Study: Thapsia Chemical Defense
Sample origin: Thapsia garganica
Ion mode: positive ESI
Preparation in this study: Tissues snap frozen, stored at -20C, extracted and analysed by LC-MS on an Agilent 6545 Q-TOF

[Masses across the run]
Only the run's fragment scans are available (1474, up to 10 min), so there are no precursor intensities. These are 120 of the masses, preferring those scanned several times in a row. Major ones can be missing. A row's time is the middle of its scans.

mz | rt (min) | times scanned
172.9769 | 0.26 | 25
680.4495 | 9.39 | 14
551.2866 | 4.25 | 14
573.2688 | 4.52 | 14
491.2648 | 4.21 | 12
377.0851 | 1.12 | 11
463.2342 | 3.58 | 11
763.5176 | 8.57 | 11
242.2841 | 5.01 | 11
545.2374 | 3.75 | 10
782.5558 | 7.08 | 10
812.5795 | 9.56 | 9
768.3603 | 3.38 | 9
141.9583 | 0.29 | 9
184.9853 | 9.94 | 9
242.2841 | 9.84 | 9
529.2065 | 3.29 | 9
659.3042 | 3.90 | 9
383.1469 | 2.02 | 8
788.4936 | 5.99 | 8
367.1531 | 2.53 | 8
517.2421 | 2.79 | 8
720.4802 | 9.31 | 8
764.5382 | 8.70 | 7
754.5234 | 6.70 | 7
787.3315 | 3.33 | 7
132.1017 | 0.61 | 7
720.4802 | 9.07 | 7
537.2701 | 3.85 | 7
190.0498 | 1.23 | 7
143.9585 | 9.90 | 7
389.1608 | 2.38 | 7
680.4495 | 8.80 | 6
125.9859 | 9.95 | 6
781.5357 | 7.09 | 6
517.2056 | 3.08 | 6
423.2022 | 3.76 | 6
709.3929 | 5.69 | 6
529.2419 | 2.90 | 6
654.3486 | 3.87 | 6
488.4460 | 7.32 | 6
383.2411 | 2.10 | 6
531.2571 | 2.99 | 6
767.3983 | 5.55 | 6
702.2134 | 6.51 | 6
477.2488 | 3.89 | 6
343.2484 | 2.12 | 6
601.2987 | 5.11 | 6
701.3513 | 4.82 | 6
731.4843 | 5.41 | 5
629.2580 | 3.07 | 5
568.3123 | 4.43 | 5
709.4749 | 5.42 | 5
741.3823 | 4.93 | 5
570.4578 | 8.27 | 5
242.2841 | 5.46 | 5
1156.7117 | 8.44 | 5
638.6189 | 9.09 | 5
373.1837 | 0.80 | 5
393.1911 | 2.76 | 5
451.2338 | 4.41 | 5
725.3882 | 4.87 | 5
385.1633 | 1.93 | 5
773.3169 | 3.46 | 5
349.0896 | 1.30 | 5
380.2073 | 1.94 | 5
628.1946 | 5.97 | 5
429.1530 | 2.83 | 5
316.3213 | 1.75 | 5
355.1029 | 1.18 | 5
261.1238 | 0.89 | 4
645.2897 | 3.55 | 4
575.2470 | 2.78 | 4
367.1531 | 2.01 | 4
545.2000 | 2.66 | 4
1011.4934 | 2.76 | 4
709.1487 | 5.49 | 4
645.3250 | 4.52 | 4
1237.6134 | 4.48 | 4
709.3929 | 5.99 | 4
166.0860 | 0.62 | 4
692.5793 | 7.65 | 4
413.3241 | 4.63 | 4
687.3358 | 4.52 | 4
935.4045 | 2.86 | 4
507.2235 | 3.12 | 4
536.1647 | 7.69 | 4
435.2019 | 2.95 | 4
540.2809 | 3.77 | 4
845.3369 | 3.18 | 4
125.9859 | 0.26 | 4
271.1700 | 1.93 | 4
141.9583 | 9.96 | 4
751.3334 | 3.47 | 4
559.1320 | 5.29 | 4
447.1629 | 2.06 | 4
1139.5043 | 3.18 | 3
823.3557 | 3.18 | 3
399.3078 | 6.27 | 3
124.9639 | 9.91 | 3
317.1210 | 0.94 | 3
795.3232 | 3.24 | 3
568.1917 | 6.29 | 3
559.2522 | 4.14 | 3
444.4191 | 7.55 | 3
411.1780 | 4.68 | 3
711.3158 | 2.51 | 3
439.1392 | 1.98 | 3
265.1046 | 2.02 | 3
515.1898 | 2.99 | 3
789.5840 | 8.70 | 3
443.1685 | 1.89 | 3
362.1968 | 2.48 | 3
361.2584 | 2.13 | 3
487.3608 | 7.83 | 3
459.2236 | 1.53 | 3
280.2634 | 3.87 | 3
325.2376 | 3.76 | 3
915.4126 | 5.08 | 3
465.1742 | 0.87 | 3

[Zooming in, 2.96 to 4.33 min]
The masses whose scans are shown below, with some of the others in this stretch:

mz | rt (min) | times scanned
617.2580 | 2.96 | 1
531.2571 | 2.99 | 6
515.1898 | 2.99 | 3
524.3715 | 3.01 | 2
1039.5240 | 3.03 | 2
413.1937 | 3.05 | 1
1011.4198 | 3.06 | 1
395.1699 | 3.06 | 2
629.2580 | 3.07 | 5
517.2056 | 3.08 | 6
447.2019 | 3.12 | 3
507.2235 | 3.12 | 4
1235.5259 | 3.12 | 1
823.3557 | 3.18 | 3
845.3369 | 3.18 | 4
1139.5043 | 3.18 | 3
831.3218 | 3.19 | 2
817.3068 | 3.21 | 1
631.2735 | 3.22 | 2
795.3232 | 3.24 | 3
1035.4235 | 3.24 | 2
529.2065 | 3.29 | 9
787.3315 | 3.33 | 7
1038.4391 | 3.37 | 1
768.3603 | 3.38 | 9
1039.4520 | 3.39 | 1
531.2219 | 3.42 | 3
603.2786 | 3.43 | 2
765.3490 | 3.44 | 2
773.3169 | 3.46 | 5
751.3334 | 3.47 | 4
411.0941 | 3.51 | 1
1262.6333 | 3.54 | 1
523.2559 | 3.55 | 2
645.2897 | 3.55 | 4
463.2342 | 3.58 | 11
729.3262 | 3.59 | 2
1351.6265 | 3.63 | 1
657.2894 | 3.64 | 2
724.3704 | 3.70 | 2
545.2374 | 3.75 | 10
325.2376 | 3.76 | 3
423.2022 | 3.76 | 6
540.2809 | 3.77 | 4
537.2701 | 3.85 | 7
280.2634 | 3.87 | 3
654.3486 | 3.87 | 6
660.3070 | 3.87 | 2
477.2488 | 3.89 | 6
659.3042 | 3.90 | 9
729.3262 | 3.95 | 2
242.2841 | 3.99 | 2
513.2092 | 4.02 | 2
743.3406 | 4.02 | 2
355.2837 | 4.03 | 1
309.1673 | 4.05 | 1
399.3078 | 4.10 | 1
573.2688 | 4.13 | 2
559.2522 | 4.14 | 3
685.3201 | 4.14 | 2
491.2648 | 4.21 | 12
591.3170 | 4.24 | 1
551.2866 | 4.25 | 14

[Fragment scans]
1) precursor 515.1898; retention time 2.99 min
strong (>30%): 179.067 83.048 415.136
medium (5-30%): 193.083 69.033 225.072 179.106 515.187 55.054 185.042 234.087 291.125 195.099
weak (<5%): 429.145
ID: Ion C25H32NaO10+, likely [M+Na]+ of C25H32O10; structure open. (p = 0.96).
Peak assignments:
  55.054 C4H7+
  69.033 C4H5O+
  83.048 C5H7O+
  179.067 C8H12NaO3+
  179.106 C11H15O2+
  185.042 C6H10NaO5+
  193.083 C9H14NaO3+
  195.099 C9H16NaO3+
  225.072 C9H14NaO5+
  515.187 C25H32NaO10+ (precursor)

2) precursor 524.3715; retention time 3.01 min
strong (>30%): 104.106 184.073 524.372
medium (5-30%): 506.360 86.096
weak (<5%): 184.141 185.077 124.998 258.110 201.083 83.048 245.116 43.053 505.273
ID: [M+H]+ of LPC 18:0, C26H54NO7P (rule-based lipid annotation).
Peak assignments:
  86.096 C5H12N+
  104.106 C5H14NO+
  184.073 C5H15NO4P+
  506.360 C26H53NO6P+ loss of H2O
  524.372 C26H55NO7P+ (precursor)

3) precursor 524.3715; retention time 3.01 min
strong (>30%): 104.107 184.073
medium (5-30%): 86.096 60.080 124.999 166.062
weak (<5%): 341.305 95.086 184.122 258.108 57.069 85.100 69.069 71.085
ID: LPC 18:0, C26H54NO7P, [M+H]+; lysophosphatidylcholine by its class-specific fragments.
Peak assignments:
  60.080 C3H10N+
  86.096 C5H12N+
  104.107 C5H14NO+
  124.999 C2H6O4P+
  166.062 C5H13NO3P+
  184.073 C5H15NO4P+

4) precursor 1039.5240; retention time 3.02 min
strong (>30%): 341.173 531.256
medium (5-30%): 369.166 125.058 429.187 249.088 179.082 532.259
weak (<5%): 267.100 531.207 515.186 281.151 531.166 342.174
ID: The ion is C54H80NaO18+. (p = 0.93).
Peak assignments:
  125.058 C5H10NaO2+
  249.088 C15H14NaO2+
  267.100 C17H15O3+
  369.166 C20H26NaO5+

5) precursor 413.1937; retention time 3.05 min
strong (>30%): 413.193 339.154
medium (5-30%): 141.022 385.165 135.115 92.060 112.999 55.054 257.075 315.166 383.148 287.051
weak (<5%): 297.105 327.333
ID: Ion formula probably C22H30NaO6+. (p = 0.74).
Peak assignments:
  55.054 C4H7+
  287.051 C13H12NaO6+
  339.154 C19H24NaO4+ loss of C3H6O2
  413.193 C22H30NaO6+ (precursor)

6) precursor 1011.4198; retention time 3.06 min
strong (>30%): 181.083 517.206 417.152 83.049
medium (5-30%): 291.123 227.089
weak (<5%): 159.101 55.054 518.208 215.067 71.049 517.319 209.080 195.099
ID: The ion is C50H68NaO20+. (p = 0.95).
Peak assignments:
  83.049 C5H7O+
  181.083 C8H14NaO3+
  227.089 C9H16NaO5+
  291.123 C16H19O5+

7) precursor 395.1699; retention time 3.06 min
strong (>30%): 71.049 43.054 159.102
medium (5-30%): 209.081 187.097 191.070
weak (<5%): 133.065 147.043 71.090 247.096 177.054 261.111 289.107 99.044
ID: Ion formula probably C20H27O8+. (p = 0.51).
Structure candidates for C20H28O9 [M+H-H2O]+, most likely first:
  0.18 CCCC(=O)OC(C)C(C)(O)C(=O)OC(C)C(O)c1cc(OC)c2c(c1)OCO2
  0.82 something else
Peak assignments:
  43.054 C3H7+
  71.049 C4H7O+
  133.065 C9H9O+
  147.043 C9H7O2+
  159.102 C8H15O3+
  187.097 C9H15O4+
  191.070 C11H11O3+
  209.081 C11H13O4+
  247.096 C14H15O4+

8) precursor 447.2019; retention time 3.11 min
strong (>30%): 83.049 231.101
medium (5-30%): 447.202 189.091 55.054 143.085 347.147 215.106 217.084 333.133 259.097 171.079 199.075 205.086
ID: Ion formula probably C24H31O8+. (p = 0.81).
Peak assignments:
  55.054 C4H7+
  83.049 C5H7O+
  143.085 C11H11+
  171.079 C12H11O+
  189.091 C12H13O2+
  199.075 C13H11O2+
  205.086 C12H13O3+
  215.106 C14H15O2+
  217.084 C13H13O3+
  231.101 C14H15O3+
  333.133 C18H21O6+
  347.147 C19H23O6+
  447.202 C24H31O8+ (precursor)

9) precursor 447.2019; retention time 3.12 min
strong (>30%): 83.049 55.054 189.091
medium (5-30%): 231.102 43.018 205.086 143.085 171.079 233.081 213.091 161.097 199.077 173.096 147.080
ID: Ion C24H31O8+, likely [M+H]+ of C24H30O8; structure open. (p = 0.90).
Peak assignments:
  43.018 C2H3O+
  55.054 C4H7+
  83.049 C5H7O+
  143.085 C11H11+
  147.080 C10H11O+
  171.079 C12H11O+
  173.096 C12H13O+
  189.091 C12H13O2+
  205.086 C12H13O3+
  213.091 C14H13O2+
  231.102 C14H15O3+
  233.081 C13H13O4+

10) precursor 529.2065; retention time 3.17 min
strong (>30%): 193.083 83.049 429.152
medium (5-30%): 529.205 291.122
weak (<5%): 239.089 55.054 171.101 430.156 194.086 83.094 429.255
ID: [M+Na]+ of C26H34O10, probably Neohelmanthicin A, CC=C(C)C(=O)OC(c1cc(OC)c2c(c1)OCO2)C(C)OC(=O)C(C)(O)C(C)OC(=O)C(C)=CC. (p = 0.73). Class: Benzodioxoles.
Structure candidates for C26H34O10 [M+Na]+, most likely first:
  0.73 Neohelmanthicin A, CC=C(C)C(=O)OC(c1cc(OC)c2c(c1)OCO2)C(C)OC(=O)C(C)(O)C(C)OC(=O)C(C)=CC
  0.03 CC=C(C)C(=O)OC(c1cc(OC)c2c(c1)OCO2)C(C)OC(=O)C(C)(OC(=O)C(C)=CC)C(C)O
  0.24 something else
Peak assignments:
  55.054 C4H7+ (piece *C(C)=CC)
  83.049 C5H7O+ (piece *C(=O)C(C)=CC)
  193.083 C9H14NaO3+
  239.089 C10H16NaO5+
  291.122 C16H19O5+ (piece *C(C)C(OC(=O)C(C)=CC)c1cc(OC)c2c(c1)OCO2)
  529.205 C26H34NaO10+ (precursor)

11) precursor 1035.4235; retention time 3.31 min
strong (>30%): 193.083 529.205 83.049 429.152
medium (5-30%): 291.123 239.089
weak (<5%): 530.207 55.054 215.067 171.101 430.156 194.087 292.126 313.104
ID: Comes out with scan 10, and the two masses fit one molecule, C26H34O10, as [M+Na]+ there and [2M+Na]+ here. That would make the ion C52H68NaO20+.
Peak assignments:
  83.049 C5H7O+
  193.083 C9H14NaO3+
  239.089 C10H16NaO5+
  291.123 C16H19O5+

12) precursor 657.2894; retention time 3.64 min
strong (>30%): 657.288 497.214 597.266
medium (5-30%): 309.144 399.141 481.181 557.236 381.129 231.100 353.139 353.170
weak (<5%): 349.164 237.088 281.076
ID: Ion C33H46NaO12+, likely [M+Na]+ of C33H46O12; structure open. (p = 0.94).
Structure candidates for C33H46O12 [M+Na]+, most likely first:
  0.19 CC=C(C)C(=O)OC1C(C)=C2C(C1OC(=O)CCC(C)C)C(C)(OC(C)=O)CC(OC(=O)C=C(C)C)C1(O)C2OC(=O)C1(C)O
  0.06 CC=C(C)C(=O)OC1C(C)=C2C(C1OC(=O)CCCCC)C(C)(OC(C)=O)CC(OC(=O)C=C(C)C)C1(O)C2OC(=O)C1(C)O (in silico)
  0.75 something else
Peak assignments:
  231.100 C14H15O3+
  237.088 C14H14NaO2+
  281.076 C15H14NaO4+
  309.144 C18H22NaO3+
  349.164 C19H25O6+
  353.170 C20H26NaO4+
  381.129 C20H22NaO6+
  481.181 C25H30NaO8+
  597.266 C31H42NaO10+ loss of C2H4O2
  657.288 C33H46NaO12+ (precursor)

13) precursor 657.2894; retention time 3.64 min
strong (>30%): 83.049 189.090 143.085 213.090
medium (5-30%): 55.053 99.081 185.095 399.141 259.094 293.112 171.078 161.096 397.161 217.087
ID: Ion formula probably C35H45O12+. (p = 0.55).
Peak assignments:
  55.053 C4H7+
  83.049 C5H7O+
  99.081 C6H11O+
  143.085 C11H11+
  161.096 C11H13O+
  185.095 C13H13O+
  189.090 C12H13O2+
  213.090 C14H13O2+
  217.087 C13H13O3+
  399.141 C22H23O7+

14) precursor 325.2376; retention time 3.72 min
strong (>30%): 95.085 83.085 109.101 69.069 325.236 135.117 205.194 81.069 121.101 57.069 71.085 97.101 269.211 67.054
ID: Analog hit: MG 16:1 | [M+H-H2O]+ | delta +13.9793 | +O -H2. Ion formula C19H33O4+. Most simply CH2 oxidized to a carbonyl, position undetermined. The scaffold is a hypothesis.
Peak assignments:
  57.069 C4H9+
  67.054 C5H7+
  69.069 C5H9+
  71.085 C5H11+
  81.069 C6H9+
  83.085 C6H11+
  95.085 C7H11+
  97.101 C7H13+
  109.101 C8H13+
  121.101 C9H13+
  135.117 C10H15+
  325.236 C19H33O4+ (precursor)

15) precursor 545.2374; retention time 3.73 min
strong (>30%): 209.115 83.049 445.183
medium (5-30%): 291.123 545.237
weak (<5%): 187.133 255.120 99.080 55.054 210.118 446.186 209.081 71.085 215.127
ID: [M+Na]+ of C27H38O10, probably Neohelmanthicin C, CC=C(C)C(=O)OC(c1cc(OC)c2c(c1)OCO2)C(C)OC(=O)C(C)(O)C(C)OC(=O)CCCCC. (p = 0.73).
Structure candidates for C27H38O10 [M+Na]+, most likely first:
  0.73 Neohelmanthicin C, CC=C(C)C(=O)OC(c1cc(OC)c2c(c1)OCO2)C(C)OC(=O)C(C)(O)C(C)OC(=O)CCCCC
  0.27 something else
Peak assignments:
  83.049 C5H7O+ (piece *C(=O)C(C)=CC)
  187.133 C10H19O3+ (piece *C(C)(O)C(C)OC(=O)CCCCC)
  209.115 C10H18NaO3+
  291.123 C16H19O5+ (piece *C(C)C(OC(=O)C(C)=CC)c1cc(OC)c2c(c1)OCO2)
  545.237 C27H38NaO10+ (precursor)

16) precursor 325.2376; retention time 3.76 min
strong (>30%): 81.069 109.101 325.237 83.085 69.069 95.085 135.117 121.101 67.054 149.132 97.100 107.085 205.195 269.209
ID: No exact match. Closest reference: MG 16:1 ([M+H-H2O]+ 311.2581), shifted by +13.9793 (+O -H2). That gives C19H33O4+. Reads as CH2 oxidized to a carbonyl. The scaffold is a hypothesis.
Peak assignments:
  67.054 C5H7+
  69.069 C5H9+
  81.069 C6H9+
  83.085 C6H11+
  95.085 C7H11+
  97.100 C7H13+
  107.085 C8H11+
  109.101 C8H13+
  121.101 C9H13+
  135.117 C10H15+
  149.132 C11H17+
  325.237 C19H33O4+ (precursor)

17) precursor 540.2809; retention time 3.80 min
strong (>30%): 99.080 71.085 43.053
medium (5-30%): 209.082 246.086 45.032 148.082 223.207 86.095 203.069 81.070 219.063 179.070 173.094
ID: Elutes with scan 15, and the two masses fit one molecule, C27H38O10, as [M+Na]+ there and [M+NH4]+ here. That would make the ion C27H42NO10+.
Structure candidates for C27H38O10 [M+NH4]+, most likely first:
  0.33 Neohelmanthicin C, CC=C(C)C(=O)OC(c1cc(OC)c2c(c1)OCO2)C(C)OC(=O)C(C)(O)C(C)OC(=O)CCCCC
  0.67 something else
Peak assignments:
  43.053 C3H7+
  71.085 C5H11+
  81.070 C6H9+
  99.080 C6H11O+
  179.070 C10H11O3+
  203.069 C12H11O3+

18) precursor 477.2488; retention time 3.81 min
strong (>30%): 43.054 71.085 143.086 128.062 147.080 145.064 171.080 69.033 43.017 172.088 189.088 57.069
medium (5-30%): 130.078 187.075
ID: Ion formula probably C26H37O8+. May be an in-source fragment. (p = 0.55).
Peak assignments:
  43.054 C3H7+
  69.033 C4H5O+
  71.085 C5H11+
  128.062 C10H8+•
  130.078 C10H10+•
  143.086 C11H11+
  145.064 C10H9O+
  147.080 C10H11O+
  171.080 C12H11O+
  172.088 C12H12O+•
  187.075 C12H11O2+

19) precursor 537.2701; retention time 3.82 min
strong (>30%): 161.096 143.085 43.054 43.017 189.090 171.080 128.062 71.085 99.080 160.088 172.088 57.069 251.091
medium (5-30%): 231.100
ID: The ion is C28H41O10+. (p = 0.93).
Peak assignments:
  43.017 C2H3O+
  43.054 C3H7+
  71.085 C5H11+
  99.080 C6H11O+
  128.062 C10H8+•
  143.085 C11H11+
  160.088 C11H12O+•
  161.096 C11H13O+
  171.080 C12H11O+
  172.088 C12H12O+•
  189.090 C12H13O2+
  251.091 C13H15O5+

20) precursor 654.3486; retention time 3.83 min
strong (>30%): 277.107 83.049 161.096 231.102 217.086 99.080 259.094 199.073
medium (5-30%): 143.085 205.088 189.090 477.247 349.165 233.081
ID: The ion is C33H52NO12+. (p = 0.98). Class: Carboxylic acids and derivatives.
Peak assignments:
  83.049 C5H7O+
  99.080 C6H11O+
  143.085 C11H11+
  161.096 C11H13O+
  189.090 C12H13O2+
  205.088 C15H11N+•
  217.086 C13H13O3+
  231.102 C14H15O3+
  233.081 C13H13O4+
  259.094 C15H15O4+
  277.107 C15H17O5+
  349.165 C19H25O6+
  477.247 C26H37O8+

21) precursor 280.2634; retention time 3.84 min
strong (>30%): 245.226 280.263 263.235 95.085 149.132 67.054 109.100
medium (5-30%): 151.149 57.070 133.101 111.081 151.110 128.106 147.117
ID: Tentatively the lipid FA 18:2 amide (C18H33NO, [M+H]+). (p = 0.56).
Peak assignments:
  57.070 C4H9+
  67.054 C5H7+
  95.085 C7H11+
  109.100 C8H13+
  111.081 C7H11O+
  133.101 C10H13+
  147.117 C11H15+
  149.132 C11H17+
  245.226 C18H29+ loss of H2O + NH3
  263.235 C18H31O+ loss of NH3
  280.263 C18H34NO+ (precursor)

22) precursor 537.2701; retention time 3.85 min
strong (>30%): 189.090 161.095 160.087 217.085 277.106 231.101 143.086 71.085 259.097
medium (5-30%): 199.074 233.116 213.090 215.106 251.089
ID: Ion C28H41O10+, likely [M+H]+ of C28H40O10; structure open. (p = 0.84).
Peak assignments:
  71.085 C5H11+
  143.086 C11H11+
  160.087 C11H12O+•
  161.095 C11H13O+
  189.090 C12H13O2+
  199.074 C13H11O2+
  213.090 C14H13O2+
  215.106 C14H15O2+
  217.085 C13H13O3+
  231.101 C14H15O3+
  233.116 C14H17O3+
  259.097 C15H15O4+
  277.106 C15H17O5+

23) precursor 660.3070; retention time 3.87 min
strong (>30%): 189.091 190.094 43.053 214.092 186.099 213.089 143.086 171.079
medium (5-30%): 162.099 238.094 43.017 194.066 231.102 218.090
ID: Ion C33H48NaO12+, likely [M+Na]+ of C33H48O12; structure open. What was isolated is the M+1 isotope of that ion. (p = 0.79)

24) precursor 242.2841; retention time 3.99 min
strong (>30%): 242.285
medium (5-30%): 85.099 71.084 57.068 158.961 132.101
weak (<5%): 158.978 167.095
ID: The ion is C16H36N+. A better scan would help confirm this.

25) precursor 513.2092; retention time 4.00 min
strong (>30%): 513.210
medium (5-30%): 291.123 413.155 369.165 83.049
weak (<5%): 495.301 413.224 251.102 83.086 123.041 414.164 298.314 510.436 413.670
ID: Ion formula probably C26H34NaO9+. (p = 0.78).
Peak assignments:
  83.049 C5H7O+
  83.086 C6H11+
  123.041 C5H8NaO2+
  291.123 C16H19O5+
  369.165 C20H26NaO5+
  413.155 C21H26NaO7+
  513.210 C26H34NaO9+ (precursor)

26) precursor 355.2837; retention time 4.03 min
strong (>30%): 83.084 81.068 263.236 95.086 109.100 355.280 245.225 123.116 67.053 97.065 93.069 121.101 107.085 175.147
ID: Small ions: 123.116 C9H15+, 121.101 C9H13+, 107.085 C8H11+, 97.065 C6H9O+, 95.086 C7H11+, 93.069 C7H9+, 83.084 C6H11+. No formula scored well. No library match.

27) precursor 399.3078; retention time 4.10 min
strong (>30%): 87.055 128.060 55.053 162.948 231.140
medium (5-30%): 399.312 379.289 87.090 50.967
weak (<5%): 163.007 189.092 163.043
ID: Ion formula probably C21H44NaO5+. Another ion of the same compound would help confirm this. Much of the strong signal is not assigned to this ion.

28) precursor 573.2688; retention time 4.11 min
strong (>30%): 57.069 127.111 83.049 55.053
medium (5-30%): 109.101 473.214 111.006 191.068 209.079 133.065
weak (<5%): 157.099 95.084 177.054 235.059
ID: [M+Na]+ of C29H42O10, probably Neohelmanthicin B, CC=C(C)C(=O)OC(c1cc(OC)c2c(c1)OCO2)C(C)OC(=O)C(C)(O)C(C)OC(=O)CCCCCCC. (p = 0.74).
Structure candidates for C29H42O10 [M+Na]+, most likely first:
  0.74 Neohelmanthicin B, CC=C(C)C(=O)OC(c1cc(OC)c2c(c1)OCO2)C(C)OC(=O)C(C)(O)C(C)OC(=O)CCCCCCC
  0.26 something else
Peak assignments:
  55.053 C4H7+
  57.069 C4H9+
  83.049 C5H7O+ (piece *C(=O)C(C)=CC)
  109.101 C8H13+
  127.111 C8H15O+ (piece *C(=O)CCCCCCC)
  133.065 C9H9O+
  177.054 C10H9O3+
  191.068 C9H12NaO3+
  209.079 C9H14NaO4+
  235.059 C12H11O5+

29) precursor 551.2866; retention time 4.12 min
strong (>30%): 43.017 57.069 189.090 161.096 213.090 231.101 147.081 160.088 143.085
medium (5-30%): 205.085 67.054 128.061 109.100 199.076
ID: Ion C29H43O10+, likely [M+H]+ of C29H42O10; structure open. (p = 0.80).
Peak assignments:
  43.017 C2H3O+
  57.069 C4H9+
  67.054 C5H7+
  109.100 C8H13+
  128.061 C10H8+•
  143.085 C11H11+
  147.081 C10H11O+
  160.088 C11H12O+•
  161.096 C11H13O+
  189.090 C12H13O2+
  205.085 C12H13O3+
  213.090 C14H13O2+
  231.101 C14H15O3+

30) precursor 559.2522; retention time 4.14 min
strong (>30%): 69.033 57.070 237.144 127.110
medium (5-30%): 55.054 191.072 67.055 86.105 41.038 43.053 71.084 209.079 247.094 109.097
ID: Ion C28H40NaO10+, likely [M+Na]+ of C28H40O10; structure open. A better scan would help confirm this. (p = 0.82).
Structure candidates for C28H40O10 [M+Na]+, most likely first:
  0.13 CC=C(C)C(=O)OC(c1cc(OC)c2c(c1)OCO2)C(C)OC(=O)C(C)(O)C(C)OC(=O)CCCCCC (in silico)
  0.87 something else
Peak assignments:
  41.038 C3H5+
  55.054 C4H7+
  57.070 C4H9+
  67.055 C5H7+
  69.033 C4H5O+
  209.079 C11H13O4+
  237.144 C12H22NaO3+
  247.094 C12H16NaO4+

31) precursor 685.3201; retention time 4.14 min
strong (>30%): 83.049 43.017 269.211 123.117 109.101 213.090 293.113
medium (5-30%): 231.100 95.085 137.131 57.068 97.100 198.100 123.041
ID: Small ions: 137.131 C10H17+, 123.117 C9H15+, 109.101 C8H13+, 95.085 C7H11+. No formula scored well. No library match.

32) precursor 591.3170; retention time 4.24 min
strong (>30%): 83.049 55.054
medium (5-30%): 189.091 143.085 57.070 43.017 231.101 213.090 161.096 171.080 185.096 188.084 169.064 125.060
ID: The ion is C32H47O10+. (p = 0.97).
Peak assignments:
  43.017 C2H3O+
  55.054 C4H7+
  57.070 C4H9+
  83.049 C5H7O+
  125.060 C7H9O2+
  143.085 C11H11+
  161.096 C11H13O+
  169.064 C12H9O+
  171.080 C12H11O+
  185.096 C13H13O+
  189.091 C12H13O2+
  213.090 C14H13O2+
  231.101 C14H15O3+

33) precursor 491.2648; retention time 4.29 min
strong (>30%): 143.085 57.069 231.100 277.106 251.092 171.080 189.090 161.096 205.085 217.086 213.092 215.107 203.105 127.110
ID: Ion C27H39O8+, likely [M+H]+ of C27H38O8; structure open. A better scan would help confirm this. (p = 0.76).
Peak assignments:
  57.069 C4H9+
  143.085 C11H11+
  161.096 C11H13O+
  171.080 C12H11O+
  189.090 C12H13O2+
  205.085 C12H13O3+
  213.092 C14H13O2+
  215.107 C14H15O2+
  217.086 C13H13O3+
  231.100 C14H15O3+
  251.092 C13H15O5+
  277.106 C15H17O5+

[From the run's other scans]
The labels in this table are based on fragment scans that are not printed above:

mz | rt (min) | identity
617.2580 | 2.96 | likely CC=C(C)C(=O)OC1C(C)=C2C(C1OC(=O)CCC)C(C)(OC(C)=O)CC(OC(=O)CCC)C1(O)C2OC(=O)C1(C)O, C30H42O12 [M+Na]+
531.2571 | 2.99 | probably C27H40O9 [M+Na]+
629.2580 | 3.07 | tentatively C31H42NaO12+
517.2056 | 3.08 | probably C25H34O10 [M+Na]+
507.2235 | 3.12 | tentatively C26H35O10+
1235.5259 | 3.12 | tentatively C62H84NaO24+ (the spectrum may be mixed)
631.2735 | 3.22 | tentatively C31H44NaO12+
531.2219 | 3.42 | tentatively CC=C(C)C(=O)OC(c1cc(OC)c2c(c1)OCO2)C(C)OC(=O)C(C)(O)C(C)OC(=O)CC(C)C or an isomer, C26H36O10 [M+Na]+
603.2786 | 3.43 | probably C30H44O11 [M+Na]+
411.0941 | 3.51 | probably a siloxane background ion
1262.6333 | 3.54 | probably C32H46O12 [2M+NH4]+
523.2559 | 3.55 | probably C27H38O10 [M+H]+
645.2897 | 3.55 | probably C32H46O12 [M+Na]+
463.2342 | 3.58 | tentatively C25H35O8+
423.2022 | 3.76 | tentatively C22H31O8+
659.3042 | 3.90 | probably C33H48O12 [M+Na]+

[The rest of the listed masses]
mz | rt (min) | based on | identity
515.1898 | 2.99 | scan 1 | probably C25H32O10 [M+Na]+
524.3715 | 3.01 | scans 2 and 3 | LPC 18:0, C26H54NO7P [M+H]+
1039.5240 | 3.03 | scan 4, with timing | probably [2M+Na]+ of the molecule that gives 531.2571 (C27H40O9)
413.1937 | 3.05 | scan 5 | tentatively C22H30NaO6+
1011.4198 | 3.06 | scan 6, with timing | probably [2M+Na]+ of the molecule that gives 517.2056 (C25H34O10)
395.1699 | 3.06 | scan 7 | tentatively C20H27O8+
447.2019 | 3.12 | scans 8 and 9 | probably C24H30O8 [M+H]+
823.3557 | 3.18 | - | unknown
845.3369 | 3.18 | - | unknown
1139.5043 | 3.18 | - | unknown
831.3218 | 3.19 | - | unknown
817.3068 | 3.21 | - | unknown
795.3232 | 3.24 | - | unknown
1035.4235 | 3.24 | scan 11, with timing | probably [2M+Na]+ of the molecule that gives 529.2065 (likely Neohelmanthicin A)
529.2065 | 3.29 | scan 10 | likely Neohelmanthicin A, C26H34O10 [M+Na]+
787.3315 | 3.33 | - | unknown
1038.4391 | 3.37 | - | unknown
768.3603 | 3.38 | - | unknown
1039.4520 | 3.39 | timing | probably [2M+Na]+ of the molecule that gives 531.2219 (C26H36O10)
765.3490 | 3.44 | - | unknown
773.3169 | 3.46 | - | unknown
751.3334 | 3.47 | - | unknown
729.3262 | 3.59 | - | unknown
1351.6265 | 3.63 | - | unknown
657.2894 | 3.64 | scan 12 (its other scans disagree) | probably C33H46O12 [M+Na]+
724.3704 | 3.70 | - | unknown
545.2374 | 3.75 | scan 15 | likely Neohelmanthicin C, C27H38O10 [M+Na]+
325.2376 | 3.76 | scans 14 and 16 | C19H33O4+
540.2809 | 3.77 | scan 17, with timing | probably [M+NH4]+ of the molecule that gives 545.2374 (likely Neohelmanthicin C)
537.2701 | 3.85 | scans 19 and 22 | probably C28H40O10 [M+H]+
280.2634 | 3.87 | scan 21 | tentatively FA 18:2 amide, C18H33NO [M+H]+
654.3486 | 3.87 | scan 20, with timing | probably [M+NH4]+ of the molecule that gives 659.3042 (C33H48O12)
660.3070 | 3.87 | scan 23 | perhaps an isotope peak of C33H48NaO12+
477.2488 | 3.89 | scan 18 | tentatively C26H37O8+
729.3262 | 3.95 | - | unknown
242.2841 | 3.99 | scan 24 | probably C16H36N+
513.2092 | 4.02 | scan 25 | tentatively C26H34NaO9+
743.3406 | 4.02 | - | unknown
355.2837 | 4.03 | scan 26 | unknown
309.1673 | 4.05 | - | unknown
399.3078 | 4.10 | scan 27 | tentatively C21H44NaO5+ (the spectrum may be mixed)
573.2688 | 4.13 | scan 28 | likely Neohelmanthicin B, C29H42O10 [M+Na]+
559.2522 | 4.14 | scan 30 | probably C28H40O10 [M+Na]+
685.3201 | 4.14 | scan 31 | unknown
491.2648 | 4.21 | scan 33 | probably C27H38O8 [M+H]+
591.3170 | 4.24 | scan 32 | C32H47O10+
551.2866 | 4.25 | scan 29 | probably C29H42O10 [M+H]+

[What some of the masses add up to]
- At 2.99 min, 2 masses probably come from one molecule, C27H40O9: 531.2571 [M+Na]+ and 1039.5240 [2M+Na]+.
- At 3.08 min, 2 masses probably come from one molecule, C25H34O10: 517.2056 [M+Na]+ and 1011.4198 [2M+Na]+.
- At 3.29 min, 2 masses probably come from one molecule, likely Neohelmanthicin A (C26H34O10): 529.2065 [M+Na]+ and 1035.4235 [2M+Na]+.
- At 3.42 min, 2 masses probably come from one molecule, tentatively CC=C(C)C(=O)OC(c1cc(OC)c2c(c1)OCO2)C(C)OC(=O)C(C)(O)C(C)OC(=O)CC(C)C or an isomer (C26H36O10): 531.2219 [M+Na]+ and 1039.4520 [2M+Na]+.
- At 3.75 min, 2 masses probably come from one molecule, likely Neohelmanthicin C (C27H38O10): 545.2374 [M+Na]+ and 540.2809 [M+NH4]+.
- At 3.90 min, 2 masses probably come from one molecule, C33H48O12: 659.3042 [M+Na]+ and 654.3486 [M+NH4]+.